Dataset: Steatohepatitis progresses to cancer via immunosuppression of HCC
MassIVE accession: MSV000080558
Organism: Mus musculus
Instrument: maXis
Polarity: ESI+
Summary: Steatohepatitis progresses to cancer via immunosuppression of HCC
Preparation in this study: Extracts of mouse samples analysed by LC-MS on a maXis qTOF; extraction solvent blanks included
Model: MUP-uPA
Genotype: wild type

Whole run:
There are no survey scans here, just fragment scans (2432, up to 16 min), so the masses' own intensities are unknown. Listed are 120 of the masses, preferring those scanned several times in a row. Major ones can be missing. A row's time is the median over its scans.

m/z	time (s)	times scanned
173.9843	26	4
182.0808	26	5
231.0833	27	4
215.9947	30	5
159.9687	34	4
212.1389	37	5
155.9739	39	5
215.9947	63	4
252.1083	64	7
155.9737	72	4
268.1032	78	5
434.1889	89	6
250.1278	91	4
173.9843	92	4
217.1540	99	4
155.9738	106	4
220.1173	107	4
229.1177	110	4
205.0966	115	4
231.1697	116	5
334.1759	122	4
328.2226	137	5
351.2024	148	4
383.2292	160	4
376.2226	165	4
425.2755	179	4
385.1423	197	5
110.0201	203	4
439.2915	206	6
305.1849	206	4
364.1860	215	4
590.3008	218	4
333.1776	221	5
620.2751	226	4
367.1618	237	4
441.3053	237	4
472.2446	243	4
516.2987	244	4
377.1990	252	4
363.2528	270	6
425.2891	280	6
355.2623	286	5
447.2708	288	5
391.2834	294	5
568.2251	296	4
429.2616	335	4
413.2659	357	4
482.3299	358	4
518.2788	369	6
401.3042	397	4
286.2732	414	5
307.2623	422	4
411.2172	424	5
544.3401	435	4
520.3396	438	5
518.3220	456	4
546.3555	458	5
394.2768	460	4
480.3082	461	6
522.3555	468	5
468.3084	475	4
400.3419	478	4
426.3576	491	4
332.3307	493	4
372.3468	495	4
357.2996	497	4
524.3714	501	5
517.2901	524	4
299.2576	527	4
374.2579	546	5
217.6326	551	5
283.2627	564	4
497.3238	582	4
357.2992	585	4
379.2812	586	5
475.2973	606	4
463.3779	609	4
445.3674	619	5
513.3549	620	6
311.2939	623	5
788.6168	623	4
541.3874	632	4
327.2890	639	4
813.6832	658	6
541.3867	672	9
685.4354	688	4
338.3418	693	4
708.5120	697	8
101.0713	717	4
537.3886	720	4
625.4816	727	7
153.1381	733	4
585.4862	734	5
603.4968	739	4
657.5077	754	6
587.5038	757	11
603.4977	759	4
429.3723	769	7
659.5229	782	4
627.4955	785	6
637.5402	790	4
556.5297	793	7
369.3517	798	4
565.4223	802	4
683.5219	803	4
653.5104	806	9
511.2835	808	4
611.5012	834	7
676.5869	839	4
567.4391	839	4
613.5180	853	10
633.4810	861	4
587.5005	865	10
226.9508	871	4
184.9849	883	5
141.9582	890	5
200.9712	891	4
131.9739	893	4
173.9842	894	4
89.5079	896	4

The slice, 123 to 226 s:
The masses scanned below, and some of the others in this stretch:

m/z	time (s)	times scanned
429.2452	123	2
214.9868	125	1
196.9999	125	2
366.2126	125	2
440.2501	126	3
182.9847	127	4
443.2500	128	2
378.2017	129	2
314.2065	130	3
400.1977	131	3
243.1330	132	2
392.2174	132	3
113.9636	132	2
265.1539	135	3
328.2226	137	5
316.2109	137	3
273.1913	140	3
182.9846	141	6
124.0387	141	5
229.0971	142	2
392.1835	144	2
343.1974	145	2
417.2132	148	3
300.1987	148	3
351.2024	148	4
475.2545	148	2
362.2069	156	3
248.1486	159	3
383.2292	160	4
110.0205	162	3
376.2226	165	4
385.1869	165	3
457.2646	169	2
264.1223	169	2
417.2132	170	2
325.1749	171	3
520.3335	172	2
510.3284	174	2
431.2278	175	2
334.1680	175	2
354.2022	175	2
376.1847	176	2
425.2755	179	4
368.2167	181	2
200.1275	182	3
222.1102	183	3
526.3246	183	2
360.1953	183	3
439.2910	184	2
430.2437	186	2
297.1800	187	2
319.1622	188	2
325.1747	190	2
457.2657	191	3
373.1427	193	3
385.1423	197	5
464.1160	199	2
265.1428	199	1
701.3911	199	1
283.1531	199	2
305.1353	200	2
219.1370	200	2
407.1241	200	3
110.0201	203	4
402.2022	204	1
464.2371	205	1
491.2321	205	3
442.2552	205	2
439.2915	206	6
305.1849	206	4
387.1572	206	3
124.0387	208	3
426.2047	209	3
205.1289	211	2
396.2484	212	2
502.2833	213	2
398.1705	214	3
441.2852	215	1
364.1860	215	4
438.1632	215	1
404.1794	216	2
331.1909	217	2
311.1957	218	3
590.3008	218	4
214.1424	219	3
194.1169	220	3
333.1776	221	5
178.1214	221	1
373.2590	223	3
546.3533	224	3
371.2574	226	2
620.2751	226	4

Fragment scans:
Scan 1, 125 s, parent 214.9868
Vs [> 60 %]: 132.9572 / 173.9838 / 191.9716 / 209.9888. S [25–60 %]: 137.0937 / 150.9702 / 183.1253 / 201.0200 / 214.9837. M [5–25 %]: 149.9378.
Reads as inorganic or metal-containing ion. This scan alone may not settle the call. (p = 0.78)

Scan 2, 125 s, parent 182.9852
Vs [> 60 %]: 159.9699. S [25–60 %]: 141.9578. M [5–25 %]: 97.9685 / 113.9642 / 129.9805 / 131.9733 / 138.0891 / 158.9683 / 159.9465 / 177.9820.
Reads as inorganic or metal-containing ion. (p = 0.80)

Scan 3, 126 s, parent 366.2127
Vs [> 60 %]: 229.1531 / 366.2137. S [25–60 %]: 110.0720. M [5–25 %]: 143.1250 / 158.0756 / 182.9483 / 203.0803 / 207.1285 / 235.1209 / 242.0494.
Ion C17H28N5O4+, likely [M+H]+ of C17H27N5O4; structure open. (p = 0.73).
Annotated peaks: 366.2137 precursor | 110.0720 C5H8N3+
Chance of each structure for C17H27N5O4 [M+H]+: 0.21 CCC(C)C(NC(=O)C1CCCN1C(=O)C(N)Cc1cnc[nH]1)C(=O)O | 0.14 CC(C)CC(NC(=O)C1CCCN1C(=O)C(N)Cc1cnc[nH]1)C(=O)O | 0.05 COC(=O)C(NC(=O)C1CCCN1C(=O)C(N)Cc1cnc[nH]1)C(C)C (in silico) | 0.60 other

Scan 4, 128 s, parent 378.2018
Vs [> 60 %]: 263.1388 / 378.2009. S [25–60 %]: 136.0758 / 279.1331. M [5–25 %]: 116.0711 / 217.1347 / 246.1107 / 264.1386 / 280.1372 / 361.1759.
Tentatively Val-Tyr-Pro, CC(C)C(N)C(=O)NC(Cc1ccc(O)cc1)C(=O)N1CCCC1C(=O)O or a related isomer (C19H27N3O5, [M+H]+). (p = 0.52).
Annotated peaks: 378.2009 precursor | 361.1759 C19H25N2O5+ (loss of NH3) | 279.1331 C14H19N2O4+ (loss of C5H9NO) | 264.1386 C18H18NO+ | 263.1388 C14H19N2O3+ (loss of C5H9NO2) | 217.1347 C13H17N2O+ (loss of C6H11NO4) | 136.0758 C8H10NO+ | 116.0711 C5H10NO2+
Chance of each structure for C19H27N3O5 [M+H]+: 0.13 Val-Tyr-Pro, CC(C)C(N)C(=O)NC(Cc1ccc(O)cc1)C(=O)N1CCCC1C(=O)O | 0.11 NCCCCC(=O)NC(Cc1ccc(O)cc1)C(=O)N1CCCC1C(=O)O (in silico) | 0.07 Tyr-Val-Pro, CC(C)C(NC(=O)C(N)Cc1ccc(O)cc1)C(=O)N1CCCC1C(=O)O | 0.69 other

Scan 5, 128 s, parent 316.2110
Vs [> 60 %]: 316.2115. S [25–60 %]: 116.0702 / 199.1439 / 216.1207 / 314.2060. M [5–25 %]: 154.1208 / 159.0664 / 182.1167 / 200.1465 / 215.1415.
Ion formula probably C16H30NO5+. This scan alone may not settle the call.

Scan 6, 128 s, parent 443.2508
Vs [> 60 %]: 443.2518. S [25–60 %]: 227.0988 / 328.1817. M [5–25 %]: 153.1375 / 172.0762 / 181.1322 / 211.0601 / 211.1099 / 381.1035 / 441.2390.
Ion formula probably C20H35N4O7+. This scan alone may not settle the call.

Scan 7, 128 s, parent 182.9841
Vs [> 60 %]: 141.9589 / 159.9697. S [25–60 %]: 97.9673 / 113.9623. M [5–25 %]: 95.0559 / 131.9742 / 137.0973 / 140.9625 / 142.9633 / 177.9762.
Reads as inorganic or metal-containing ion. (p = 0.80)

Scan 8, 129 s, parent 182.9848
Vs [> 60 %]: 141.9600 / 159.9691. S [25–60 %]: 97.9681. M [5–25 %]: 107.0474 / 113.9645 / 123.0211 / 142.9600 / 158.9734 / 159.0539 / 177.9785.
Reads as inorganic or metal-containing ion. (p = 0.80)

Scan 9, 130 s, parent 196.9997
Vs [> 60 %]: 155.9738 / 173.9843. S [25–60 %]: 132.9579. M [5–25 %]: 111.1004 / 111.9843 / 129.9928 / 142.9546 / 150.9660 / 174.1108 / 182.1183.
Reads as inorganic or metal-containing ion. (p = 0.80)

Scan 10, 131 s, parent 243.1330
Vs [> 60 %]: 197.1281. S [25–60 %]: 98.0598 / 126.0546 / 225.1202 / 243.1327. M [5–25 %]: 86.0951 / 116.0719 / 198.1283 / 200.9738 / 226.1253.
Ion C11H19N2O4+, likely [M+H]+ of C11H18N2O4; structure open. This scan alone may not settle the call. (p = 0.74).
Annotated peaks: 243.1327 precursor | 197.1281 C10H17N2O2+ (loss of CH2O2) | 126.0546 C6H8NO2+ (loss of C5H11NO2) | 98.0598 C5H8NO+ (loss of C6H11NO3)

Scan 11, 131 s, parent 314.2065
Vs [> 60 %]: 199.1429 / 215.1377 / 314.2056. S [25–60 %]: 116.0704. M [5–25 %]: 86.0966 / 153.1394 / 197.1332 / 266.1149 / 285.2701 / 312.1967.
Ion formula probably C15H28N3O4+. This scan alone may not settle the call.

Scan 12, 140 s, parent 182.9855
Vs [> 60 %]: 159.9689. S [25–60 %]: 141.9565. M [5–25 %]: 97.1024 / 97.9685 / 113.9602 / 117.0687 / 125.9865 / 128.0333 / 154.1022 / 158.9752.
Reads as inorganic or metal-containing ion. (p = 0.80)

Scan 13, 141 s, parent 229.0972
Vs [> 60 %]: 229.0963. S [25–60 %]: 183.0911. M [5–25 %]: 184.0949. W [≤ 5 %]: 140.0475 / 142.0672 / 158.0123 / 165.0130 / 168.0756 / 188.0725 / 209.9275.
[M+H]+ of C13H12N2O2; best candidate, uncertain: CC1=NC(C(=O)O)Cc2c1[nH]c1ccccc21. This scan alone may not settle the call. (p = 0.56).
Annotated peaks: 229.0963 precursor | 183.0911 C12H11N2+ (loss of CH2O2)
Chance of each structure for C13H12N2O2 [M+H]+: 0.56 CC1=NC(C(=O)O)Cc2c1[nH]c1ccccc21 | 0.44 other

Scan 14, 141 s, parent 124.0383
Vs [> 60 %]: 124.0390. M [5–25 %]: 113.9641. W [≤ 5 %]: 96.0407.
Composition C6H6NO2+; not identified further. This scan alone may not settle the call.

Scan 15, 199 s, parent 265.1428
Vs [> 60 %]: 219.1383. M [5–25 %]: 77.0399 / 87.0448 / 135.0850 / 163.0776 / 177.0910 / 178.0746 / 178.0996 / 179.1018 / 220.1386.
Ion C15H21O4+, likely [M+H]+ of C15H20O4; structure open. (p = 0.71).
Annotated peaks: 219.1383 C14H19O2+ (loss of CH2O2) | 178.0996 C11H14O2+• | 177.0910 C11H13O2+ (loss of C4H8O2) | 87.0448 C4H7O2+ (loss of C11H14O2)

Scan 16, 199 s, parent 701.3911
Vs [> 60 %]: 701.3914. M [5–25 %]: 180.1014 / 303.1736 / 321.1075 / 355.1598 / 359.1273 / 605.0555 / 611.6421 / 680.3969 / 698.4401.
Ion formula probably C30H62NaO16+. Another ion of the same compound would help confirm this.

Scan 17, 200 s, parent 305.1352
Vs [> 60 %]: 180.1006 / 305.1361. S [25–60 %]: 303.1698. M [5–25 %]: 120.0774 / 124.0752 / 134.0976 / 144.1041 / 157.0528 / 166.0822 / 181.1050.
Ion formula probably C15H22NaO5+. Another ion of the same compound would help confirm this.

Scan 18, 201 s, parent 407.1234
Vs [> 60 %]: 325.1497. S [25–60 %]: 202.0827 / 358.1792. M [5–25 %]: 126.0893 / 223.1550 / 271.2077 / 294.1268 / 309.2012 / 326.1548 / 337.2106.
Ion formula probably C17H24N2NaO6S+. Another ion of the same compound would help confirm this.

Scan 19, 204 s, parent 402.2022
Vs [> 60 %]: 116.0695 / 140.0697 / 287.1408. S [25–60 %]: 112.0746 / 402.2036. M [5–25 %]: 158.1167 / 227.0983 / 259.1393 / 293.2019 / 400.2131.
Ion C21H28N3O5+, likely [M+H]+ of C21H27N3O5; structure open.

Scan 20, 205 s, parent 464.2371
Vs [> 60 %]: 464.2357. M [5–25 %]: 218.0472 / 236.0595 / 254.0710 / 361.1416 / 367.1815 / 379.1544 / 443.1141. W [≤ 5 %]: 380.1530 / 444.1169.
Composition C21H35N3NaO7+; not identified further. Another ion of the same compound would help confirm this.

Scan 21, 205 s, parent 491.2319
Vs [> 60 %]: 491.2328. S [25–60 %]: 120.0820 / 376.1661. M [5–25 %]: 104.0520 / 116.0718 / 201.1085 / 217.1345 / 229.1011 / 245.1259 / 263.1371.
Ion C24H35N4O5S+, likely [M+H]+ of C24H34N4O5S; structure open. (p = 0.75).
Annotated peaks: 491.2328 precursor | 376.1661 C22H22N3O3+ | 217.1345 C13H17N2O+ | 104.0520 C4H10NS+
Chance of each structure for C24H34N4O5S [M+H]+: 0.11 CSCCC(N)C(=O)N1CCCC1C(=O)NC(Cc1ccccc1)C(=O)N1CCCC1C(=O)O (in silico) | 0.03 CSCCC(NC(=O)C1CCCN1)C(=O)NC(Cc1ccccc1)C(=O)N1CCCC1C(=O)O (in silico) | 0.86 other

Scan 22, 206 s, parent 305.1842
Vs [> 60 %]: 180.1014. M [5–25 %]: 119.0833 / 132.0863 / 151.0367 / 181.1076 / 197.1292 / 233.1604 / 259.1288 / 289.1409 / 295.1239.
Ion formula probably C17H25N2O3+. This scan alone may not settle the call. (p = 0.81).
Annotated peaks: 197.1292 C10H17N2O2+ (loss of C7H8O) | 180.1014 C10H14NO2+ (loss of C7H11NO)

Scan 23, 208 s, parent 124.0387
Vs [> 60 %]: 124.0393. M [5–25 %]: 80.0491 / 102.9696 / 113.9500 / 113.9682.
Ion formula probably C6H6NO2+.

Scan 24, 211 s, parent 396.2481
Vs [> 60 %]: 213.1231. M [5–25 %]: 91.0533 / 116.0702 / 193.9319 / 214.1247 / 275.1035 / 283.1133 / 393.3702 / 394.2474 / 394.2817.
Ion formula probably C20H34N3O5+. (p = 0.61).
Annotated peaks: 213.1231 C10H17N2O3+ (loss of C10H17NO2) | 116.0702 C5H10NO2+ | 91.0533 C7H7+

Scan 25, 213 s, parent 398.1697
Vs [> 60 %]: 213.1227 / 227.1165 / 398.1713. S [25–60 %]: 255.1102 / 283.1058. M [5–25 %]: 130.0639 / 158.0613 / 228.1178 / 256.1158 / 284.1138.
Ion C21H24N3O5+, likely [M+H]+ of C21H23N3O5; structure open. This scan alone may not settle the call. (p = 0.87).
Annotated peaks: 398.1713 precursor | 255.1102 C12H17NO5+• | 227.1165 C11H17NO4+• | 213.1227 C10H17N2O3+ (loss of C11H7NO2)

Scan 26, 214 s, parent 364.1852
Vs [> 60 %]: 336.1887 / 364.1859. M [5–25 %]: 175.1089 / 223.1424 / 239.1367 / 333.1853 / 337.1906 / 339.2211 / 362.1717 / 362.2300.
Ion formula probably C18H26N3O5+. This scan alone may not settle the call.

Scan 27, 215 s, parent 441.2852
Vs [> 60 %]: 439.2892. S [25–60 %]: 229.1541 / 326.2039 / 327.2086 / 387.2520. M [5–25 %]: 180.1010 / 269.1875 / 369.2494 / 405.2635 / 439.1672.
Ion formula probably C24H41O7+. This scan alone may not settle the call. Much of the strong signal is not assigned to this ion.

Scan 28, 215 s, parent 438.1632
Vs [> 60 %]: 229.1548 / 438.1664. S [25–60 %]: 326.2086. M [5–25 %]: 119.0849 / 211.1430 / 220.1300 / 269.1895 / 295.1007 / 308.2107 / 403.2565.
Small ions: 119.0849 C9H11+. Formula: undetermined. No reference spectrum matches.

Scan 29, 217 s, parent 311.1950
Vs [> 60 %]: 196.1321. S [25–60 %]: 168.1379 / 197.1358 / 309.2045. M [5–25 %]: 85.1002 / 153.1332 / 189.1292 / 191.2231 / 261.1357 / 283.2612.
Ion formula probably C16H27N2O4+. This scan alone may not settle the call.

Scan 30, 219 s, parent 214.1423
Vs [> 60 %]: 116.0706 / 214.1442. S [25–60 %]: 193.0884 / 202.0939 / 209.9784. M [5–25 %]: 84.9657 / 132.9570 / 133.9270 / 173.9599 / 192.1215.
Composition C11H20NO3+; not identified further. This scan alone may not settle the call. Much of the strong signal is not assigned to this ion.

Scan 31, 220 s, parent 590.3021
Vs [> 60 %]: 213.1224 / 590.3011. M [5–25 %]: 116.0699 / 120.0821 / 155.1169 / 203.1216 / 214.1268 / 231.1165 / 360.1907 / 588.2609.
Ion C29H44N5O6S+, likely [M+H]+ of C29H43N5O6S; structure open. (p = 0.86). Class: Polypeptides. This scan alone may not settle the call.
Annotated peaks: 590.3011 precursor | 203.1216 C9H19N2OS+ | 116.0699 C5H10NO2+
Chance of each structure for C29H43N5O6S [M+H]+: 0.16 CSCCC(NC(=O)C(N)C(C)C)C(=O)NC(Cc1ccccc1)C(=O)N1CCCC1C(=O)N1CCCC1C(=O)O (in silico) | 0.84 other

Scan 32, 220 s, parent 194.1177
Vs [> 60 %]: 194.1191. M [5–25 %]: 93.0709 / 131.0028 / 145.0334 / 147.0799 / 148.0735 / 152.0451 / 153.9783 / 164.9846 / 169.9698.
Ion formula probably C11H16NO2+.

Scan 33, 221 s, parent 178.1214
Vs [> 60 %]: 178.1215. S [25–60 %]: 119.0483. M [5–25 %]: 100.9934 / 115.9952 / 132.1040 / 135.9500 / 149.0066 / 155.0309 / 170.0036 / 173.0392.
Ion formula probably C11H16NO+. This scan alone may not settle the call.

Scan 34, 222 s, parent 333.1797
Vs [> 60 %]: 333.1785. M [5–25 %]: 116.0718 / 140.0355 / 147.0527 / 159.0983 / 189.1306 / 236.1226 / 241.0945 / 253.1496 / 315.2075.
Ion formula probably C16H26N2NaO4+. This scan alone may not settle the call.

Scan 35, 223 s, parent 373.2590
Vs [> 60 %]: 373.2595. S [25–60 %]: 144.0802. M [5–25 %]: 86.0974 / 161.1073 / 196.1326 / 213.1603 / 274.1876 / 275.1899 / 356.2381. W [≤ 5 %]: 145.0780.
Small ions: 161.1073 C10H13N2+, 144.0802 C10H10N+. Formula: undetermined. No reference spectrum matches.

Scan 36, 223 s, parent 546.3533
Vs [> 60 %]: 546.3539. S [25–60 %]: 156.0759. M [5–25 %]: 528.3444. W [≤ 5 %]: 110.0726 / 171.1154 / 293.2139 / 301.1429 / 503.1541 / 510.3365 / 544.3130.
Ion C30H48N3O6+, likely [M+H]+ of C30H47N3O6; structure open. (p = 0.80). Class: Steroids and steroid derivatives.
Annotated peaks: 546.3539 precursor | 528.3444 C30H46N3O5+ (loss of H2O) | 301.1429 C18H21O4+ | 156.0759 C6H10N3O2+
Chance of each structure for C30H47N3O6 [M+H]+: 0.05 CC(CCC(=O)c1ncc(CC(N)C(=O)O)[nH]1)C1CCC2C3C(O)CC4CC(O)CCC4(C)C3CC(O)C12C | 0.05 His-bMCA, CC(CCC(=O)NC(Cc1cnc[nH]1)C(=O)O)C1CCC2C3C(O)C(O)C4CC(O)CCC4(C)C3CCC12C (in silico) | 0.04 His-CA, CC(CCC(=O)NC(Cc1cnc[nH]1)C(=O)O)C1CCC2C3C(O)CC4CC(O)CCC4(C)C3CC(O)C12C | 0.86 other

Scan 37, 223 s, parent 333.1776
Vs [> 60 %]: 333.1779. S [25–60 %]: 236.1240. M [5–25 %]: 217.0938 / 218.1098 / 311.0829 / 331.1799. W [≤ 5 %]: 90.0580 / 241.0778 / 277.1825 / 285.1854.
Ion formula probably C16H26N2NaO4+. This scan alone may not settle the call.

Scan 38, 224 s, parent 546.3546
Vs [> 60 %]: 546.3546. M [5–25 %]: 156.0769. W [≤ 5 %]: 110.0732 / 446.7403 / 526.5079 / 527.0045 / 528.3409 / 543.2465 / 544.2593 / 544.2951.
Ion formula probably C30H48N3O6+. (p = 0.83).
Annotated peaks: 546.3546 precursor | 528.3409 C30H46N3O5+ (loss of H2O) | 156.0769 C6H10N3O2+

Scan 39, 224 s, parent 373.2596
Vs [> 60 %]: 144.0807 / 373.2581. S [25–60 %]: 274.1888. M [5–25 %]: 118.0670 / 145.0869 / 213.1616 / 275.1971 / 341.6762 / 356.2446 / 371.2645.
Composition C21H33N4O2+; not identified further. This scan alone may not settle the call.

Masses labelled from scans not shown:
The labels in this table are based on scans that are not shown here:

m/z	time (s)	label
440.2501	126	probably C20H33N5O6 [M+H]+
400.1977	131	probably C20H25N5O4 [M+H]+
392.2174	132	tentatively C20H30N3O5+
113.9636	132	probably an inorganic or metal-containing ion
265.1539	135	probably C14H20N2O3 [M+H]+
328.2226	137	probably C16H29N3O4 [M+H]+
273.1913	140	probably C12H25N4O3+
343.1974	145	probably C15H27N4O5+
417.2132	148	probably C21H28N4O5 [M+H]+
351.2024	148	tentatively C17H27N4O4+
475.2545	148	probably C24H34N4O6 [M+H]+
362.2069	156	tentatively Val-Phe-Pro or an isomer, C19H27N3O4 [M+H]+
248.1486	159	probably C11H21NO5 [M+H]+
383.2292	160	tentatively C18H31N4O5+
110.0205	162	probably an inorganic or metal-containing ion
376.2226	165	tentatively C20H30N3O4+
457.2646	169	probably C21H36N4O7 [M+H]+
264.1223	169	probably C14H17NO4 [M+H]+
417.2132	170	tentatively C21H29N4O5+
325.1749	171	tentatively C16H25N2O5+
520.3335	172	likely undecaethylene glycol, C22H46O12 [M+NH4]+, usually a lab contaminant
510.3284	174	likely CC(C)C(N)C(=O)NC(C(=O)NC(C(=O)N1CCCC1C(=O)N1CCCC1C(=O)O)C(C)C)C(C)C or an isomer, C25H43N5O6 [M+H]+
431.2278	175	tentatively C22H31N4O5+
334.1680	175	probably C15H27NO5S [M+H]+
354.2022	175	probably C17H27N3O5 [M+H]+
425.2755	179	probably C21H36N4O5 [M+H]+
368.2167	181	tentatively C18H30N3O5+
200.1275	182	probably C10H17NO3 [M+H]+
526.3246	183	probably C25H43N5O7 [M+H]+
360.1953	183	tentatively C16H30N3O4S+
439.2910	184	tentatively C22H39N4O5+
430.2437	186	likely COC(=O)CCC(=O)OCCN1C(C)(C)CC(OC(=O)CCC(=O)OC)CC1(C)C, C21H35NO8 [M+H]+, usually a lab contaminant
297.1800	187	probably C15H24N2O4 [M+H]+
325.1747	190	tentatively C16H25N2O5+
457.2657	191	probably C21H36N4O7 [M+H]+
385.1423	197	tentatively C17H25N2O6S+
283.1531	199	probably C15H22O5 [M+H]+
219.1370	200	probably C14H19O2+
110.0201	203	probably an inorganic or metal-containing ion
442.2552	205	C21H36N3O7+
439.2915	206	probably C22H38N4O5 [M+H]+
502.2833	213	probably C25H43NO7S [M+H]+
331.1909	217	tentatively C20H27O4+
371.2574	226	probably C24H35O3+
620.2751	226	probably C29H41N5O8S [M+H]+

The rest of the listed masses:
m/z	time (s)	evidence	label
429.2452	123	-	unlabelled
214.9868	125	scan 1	probably an inorganic or metal-containing ion
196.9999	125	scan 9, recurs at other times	probably an inorganic or metal-containing ion (perhaps background, or a peak's tail)
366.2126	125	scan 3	probably C17H27N5O4 [M+H]+
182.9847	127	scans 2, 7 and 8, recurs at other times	probably an inorganic or metal-containing ion (perhaps background, or a peak's tail)
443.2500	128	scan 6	tentatively C20H35N4O7+
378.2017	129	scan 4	tentatively Val-Tyr-Pro or an isomer, C19H27N3O5 [M+H]+
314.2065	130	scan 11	tentatively C15H28N3O4+
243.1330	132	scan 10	probably C11H18N2O4 [M+H]+
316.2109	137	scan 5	tentatively C16H30NO5+
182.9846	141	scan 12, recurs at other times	probably an inorganic or metal-containing ion (perhaps background, or a peak's tail)
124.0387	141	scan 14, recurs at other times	probably C6H6NO2+ (perhaps background, or a peak's tail)
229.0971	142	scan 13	tentatively CC1=NC(C(=O)O)Cc2c1[nH]c1ccccc21, C13H12N2O2 [M+H]+
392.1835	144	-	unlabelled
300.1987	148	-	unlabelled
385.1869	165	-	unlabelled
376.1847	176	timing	probably [M+Na]+ of the molecule that gives 354.2022 (C17H27N3O5)
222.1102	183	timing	probably [M+Na]+ of the molecule that gives 200.1275 (C10H17NO3)
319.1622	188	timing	probably [M+Na]+ of the molecule that gives 297.1800 (C15H24N2O4)
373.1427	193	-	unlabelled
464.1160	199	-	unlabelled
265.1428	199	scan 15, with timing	probably [M+H-H2O]+ of the molecule that gives 283.1531 (C15H22O5)
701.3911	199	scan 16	tentatively C30H62NaO16+
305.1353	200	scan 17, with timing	probably [M+Na]+ of the molecule that gives 283.1531 (C15H22O5)
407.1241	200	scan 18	tentatively C17H24N2NaO6S+
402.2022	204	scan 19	probably C21H27N3O5 [M+H]+
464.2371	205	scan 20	probably C21H35N3NaO7+
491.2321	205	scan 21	probably C24H34N4O5S [M+H]+
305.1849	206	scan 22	tentatively C17H25N2O3+
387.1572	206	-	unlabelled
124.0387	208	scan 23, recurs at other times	tentatively C6H6NO2+ (perhaps background, or a peak's tail)
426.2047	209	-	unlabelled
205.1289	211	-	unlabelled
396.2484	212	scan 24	tentatively C20H34N3O5+
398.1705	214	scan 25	probably C21H23N3O5 [M+H]+
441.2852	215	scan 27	tentatively C24H41O7+ (the spectrum may be mixed)
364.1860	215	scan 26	tentatively C18H26N3O5+
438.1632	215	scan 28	unlabelled
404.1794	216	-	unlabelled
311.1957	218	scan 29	tentatively C16H27N2O4+
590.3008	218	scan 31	probably C29H43N5O6S [M+H]+
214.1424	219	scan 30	probably C11H20NO3+ (the spectrum may be mixed)
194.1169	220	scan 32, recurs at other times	tentatively C11H16NO2+ (perhaps background, or a peak's tail)
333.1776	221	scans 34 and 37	tentatively C16H26N2NaO4+
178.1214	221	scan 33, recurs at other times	tentatively C11H16NO+ (perhaps background, or a peak's tail)
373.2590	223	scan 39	probably C21H33N4O2+
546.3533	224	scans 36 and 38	probably C30H47N3O6 [M+H]+

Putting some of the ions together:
- At 175 s, 2 masses probably come from one molecule, C17H27N3O5: 354.2022 [M+H]+ and 376.1847 [M+Na]+.
- At 182 s, 2 masses probably come from one molecule, C10H17NO3: 200.1275 [M+H]+ and 222.1102 [M+Na]+.
- At 187 s, 2 masses probably come from one molecule, C15H24N2O4: 297.1800 [M+H]+ and 319.1622 [M+Na]+.
- At 199 s, 3 masses probably come from one molecule, C15H22O5: 283.1531 [M+H]+, 305.1353 [M+Na]+ and 265.1428 [M+H-H2O]+.